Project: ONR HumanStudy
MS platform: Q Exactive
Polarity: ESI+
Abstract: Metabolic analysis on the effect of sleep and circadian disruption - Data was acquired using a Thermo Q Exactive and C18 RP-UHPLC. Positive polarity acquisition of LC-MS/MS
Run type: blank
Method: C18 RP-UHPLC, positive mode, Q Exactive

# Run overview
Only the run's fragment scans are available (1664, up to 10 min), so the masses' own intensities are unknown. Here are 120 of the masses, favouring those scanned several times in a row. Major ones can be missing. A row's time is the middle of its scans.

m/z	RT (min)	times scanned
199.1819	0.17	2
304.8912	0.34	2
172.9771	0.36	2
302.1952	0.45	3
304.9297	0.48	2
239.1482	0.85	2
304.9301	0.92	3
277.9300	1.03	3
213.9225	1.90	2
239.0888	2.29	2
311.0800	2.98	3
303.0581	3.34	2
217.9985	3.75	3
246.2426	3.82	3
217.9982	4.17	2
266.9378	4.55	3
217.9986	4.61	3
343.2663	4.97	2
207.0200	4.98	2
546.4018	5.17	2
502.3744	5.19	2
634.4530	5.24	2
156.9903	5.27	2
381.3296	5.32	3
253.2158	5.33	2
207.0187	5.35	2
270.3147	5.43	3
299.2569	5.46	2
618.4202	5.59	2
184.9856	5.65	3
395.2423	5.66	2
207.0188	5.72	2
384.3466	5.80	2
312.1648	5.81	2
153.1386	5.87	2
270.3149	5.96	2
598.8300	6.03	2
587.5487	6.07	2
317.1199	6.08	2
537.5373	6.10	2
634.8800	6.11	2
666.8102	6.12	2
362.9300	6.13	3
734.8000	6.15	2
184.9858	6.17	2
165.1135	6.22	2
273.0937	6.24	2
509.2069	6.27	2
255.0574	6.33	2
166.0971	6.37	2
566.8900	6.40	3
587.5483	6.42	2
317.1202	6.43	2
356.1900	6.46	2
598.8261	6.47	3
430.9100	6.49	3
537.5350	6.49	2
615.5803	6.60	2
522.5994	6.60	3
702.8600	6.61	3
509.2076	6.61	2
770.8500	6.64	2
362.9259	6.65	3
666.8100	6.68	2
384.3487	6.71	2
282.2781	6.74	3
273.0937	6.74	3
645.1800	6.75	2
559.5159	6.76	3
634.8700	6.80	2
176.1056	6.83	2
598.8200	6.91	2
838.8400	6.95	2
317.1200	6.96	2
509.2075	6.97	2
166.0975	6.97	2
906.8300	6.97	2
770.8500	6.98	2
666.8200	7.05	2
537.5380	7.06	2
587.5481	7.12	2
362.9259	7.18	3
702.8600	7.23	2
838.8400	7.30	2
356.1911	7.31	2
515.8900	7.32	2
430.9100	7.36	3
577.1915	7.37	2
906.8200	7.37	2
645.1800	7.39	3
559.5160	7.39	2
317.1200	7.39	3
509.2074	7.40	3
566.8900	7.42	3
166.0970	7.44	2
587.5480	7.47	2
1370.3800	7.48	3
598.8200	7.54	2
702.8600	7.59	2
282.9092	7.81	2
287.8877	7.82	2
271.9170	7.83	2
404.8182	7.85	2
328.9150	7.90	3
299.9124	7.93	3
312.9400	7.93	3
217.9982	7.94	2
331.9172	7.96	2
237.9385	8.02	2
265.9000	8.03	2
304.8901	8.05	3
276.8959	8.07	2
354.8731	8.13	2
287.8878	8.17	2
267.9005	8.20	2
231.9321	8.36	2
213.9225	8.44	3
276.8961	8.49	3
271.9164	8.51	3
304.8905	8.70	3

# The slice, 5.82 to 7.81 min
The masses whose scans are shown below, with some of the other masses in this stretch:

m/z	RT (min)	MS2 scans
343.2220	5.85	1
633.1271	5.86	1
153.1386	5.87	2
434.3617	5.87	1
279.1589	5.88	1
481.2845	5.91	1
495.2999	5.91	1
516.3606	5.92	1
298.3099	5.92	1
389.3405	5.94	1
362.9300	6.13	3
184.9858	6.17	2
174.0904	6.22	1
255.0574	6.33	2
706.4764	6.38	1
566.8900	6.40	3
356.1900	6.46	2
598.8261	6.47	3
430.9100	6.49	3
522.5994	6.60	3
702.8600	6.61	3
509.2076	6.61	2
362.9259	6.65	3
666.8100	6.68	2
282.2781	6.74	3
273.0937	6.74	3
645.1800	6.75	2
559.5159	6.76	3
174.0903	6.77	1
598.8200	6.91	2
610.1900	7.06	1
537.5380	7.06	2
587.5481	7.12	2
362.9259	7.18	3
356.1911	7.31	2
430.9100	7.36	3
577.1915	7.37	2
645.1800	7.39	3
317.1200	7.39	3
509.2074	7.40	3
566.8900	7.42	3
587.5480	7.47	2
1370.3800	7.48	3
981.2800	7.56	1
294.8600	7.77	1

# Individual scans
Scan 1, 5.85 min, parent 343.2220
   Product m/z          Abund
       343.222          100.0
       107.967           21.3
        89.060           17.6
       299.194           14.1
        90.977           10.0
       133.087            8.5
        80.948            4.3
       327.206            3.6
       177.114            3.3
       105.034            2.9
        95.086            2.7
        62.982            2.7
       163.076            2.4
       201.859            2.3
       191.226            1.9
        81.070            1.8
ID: Best ion formula, uncertain: C17H31N2O5+. This spectrum alone may not be enough to confirm it.

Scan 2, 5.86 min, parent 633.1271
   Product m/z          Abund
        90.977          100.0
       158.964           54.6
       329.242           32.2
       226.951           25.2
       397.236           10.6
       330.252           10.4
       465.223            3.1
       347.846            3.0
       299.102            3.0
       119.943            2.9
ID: Reads as inorganic or metal-containing ion.

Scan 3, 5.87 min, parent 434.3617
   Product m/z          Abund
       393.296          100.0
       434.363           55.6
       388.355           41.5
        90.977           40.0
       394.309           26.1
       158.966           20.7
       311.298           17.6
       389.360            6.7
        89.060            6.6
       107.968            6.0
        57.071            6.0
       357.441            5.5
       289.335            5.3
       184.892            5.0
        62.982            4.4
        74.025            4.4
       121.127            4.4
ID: Precursor loses CH2O2 to 388.355. Formula: undetermined. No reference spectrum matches.

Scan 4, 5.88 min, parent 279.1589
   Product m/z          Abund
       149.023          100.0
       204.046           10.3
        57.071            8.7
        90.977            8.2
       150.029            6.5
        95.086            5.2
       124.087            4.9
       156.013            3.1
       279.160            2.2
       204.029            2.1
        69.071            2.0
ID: Ranked ion formulas (unconfirmed): C16H23O4+ 0.78. If right, neutral C16H22O4, [M+H]+. Assuming C16H23O4+: assigned ions: 149.023 C8H5O3+, 95.086 C7H11+, 57.071 C4H9+. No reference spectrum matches.

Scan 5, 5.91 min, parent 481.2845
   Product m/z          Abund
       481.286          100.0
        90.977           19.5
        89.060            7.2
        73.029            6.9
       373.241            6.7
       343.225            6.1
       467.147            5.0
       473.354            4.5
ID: Best ion formula, uncertain: C28H43NaO3P+. This ion alone may not settle the call.

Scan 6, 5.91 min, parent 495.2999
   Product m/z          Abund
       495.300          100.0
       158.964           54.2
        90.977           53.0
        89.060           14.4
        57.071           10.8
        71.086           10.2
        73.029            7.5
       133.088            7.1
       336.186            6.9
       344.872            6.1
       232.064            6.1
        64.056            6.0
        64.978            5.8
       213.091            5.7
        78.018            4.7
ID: Ion formula C29H45NaO3P+; adduct and structure open. This ion alone may not settle the call.

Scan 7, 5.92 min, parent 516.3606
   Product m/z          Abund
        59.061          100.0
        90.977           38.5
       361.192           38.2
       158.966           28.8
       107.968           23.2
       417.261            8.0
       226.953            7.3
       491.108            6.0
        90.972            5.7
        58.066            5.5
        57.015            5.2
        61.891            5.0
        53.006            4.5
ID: Formula: undetermined. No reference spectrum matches.

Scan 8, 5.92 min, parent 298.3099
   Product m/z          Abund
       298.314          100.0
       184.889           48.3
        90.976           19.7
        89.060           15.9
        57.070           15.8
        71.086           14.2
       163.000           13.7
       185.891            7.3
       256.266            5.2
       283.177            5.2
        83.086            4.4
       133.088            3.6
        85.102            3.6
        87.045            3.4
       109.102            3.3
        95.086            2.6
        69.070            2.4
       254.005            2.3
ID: Formula: undetermined. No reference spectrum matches.

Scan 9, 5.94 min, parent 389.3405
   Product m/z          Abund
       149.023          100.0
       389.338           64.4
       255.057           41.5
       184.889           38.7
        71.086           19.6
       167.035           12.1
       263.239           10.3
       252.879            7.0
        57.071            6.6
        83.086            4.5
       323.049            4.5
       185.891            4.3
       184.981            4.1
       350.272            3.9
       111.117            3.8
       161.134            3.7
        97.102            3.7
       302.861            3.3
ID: Formula: undetermined. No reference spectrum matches.

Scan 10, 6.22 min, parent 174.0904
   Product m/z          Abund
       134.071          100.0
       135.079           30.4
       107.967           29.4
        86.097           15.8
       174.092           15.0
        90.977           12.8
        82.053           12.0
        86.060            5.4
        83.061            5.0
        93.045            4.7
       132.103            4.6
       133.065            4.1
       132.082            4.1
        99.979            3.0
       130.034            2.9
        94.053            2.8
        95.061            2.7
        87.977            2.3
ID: Formula: undetermined. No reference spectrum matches.

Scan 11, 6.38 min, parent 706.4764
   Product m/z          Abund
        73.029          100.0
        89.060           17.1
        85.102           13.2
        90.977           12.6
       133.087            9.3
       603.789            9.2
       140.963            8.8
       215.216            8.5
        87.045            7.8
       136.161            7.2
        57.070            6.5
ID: Formula: undetermined. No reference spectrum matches.

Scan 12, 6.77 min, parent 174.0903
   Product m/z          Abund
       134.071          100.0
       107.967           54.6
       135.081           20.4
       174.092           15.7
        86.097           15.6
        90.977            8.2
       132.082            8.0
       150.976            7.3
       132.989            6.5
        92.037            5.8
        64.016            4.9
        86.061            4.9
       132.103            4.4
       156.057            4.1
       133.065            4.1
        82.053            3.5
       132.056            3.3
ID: Best ion formula, uncertain: C11H12NO+.

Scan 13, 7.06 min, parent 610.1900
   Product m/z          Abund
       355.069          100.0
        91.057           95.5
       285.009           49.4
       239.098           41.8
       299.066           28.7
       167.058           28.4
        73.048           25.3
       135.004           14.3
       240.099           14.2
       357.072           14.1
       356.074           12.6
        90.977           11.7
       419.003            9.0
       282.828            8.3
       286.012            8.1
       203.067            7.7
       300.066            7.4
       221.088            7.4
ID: Reads as siloxane background ion.

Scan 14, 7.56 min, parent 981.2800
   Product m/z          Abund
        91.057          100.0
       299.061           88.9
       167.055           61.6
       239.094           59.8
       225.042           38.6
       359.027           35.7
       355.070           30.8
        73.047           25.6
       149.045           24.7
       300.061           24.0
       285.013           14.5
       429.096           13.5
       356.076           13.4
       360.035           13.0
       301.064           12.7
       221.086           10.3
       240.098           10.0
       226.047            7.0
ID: Reads as siloxane background ion.

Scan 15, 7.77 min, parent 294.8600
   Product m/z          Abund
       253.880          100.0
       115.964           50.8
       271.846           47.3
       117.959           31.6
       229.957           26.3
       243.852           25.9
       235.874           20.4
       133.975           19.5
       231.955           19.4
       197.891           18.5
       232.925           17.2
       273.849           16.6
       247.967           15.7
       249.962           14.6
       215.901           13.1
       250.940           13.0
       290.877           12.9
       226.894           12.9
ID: Reads as inorganic or metal-containing ion.

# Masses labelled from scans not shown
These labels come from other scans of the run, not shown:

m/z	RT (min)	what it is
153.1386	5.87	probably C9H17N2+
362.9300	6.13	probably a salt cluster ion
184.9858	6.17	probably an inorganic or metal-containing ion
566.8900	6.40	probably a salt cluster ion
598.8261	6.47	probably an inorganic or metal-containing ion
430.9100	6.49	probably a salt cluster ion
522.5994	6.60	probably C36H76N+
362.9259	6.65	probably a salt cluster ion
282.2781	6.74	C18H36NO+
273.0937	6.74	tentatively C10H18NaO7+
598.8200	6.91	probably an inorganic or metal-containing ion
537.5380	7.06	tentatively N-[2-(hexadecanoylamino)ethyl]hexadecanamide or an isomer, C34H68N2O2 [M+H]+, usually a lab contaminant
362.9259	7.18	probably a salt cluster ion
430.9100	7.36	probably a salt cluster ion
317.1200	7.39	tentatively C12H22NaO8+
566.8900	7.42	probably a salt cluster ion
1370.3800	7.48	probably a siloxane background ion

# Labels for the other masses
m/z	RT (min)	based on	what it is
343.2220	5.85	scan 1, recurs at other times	tentatively C17H31N2O5+ (perhaps background, or a peak's tail)
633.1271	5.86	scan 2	probably an inorganic or metal-containing ion
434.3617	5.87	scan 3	unknown
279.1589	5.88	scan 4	unknown
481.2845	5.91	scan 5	tentatively C28H43NaO3P+
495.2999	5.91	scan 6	probably C29H45NaO3P+
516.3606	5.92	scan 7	unknown
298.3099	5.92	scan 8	unknown
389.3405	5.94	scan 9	unknown
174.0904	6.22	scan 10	unknown
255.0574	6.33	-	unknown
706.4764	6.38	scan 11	unknown
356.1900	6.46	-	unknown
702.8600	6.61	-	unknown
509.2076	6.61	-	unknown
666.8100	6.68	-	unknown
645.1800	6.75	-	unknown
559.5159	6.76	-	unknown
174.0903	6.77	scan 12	tentatively C11H12NO+
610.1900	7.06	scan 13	probably a siloxane background ion
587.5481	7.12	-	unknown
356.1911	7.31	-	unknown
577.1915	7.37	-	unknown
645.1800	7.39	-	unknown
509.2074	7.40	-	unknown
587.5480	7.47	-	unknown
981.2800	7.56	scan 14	probably a siloxane background ion
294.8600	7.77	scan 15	probably an inorganic or metal-containing ion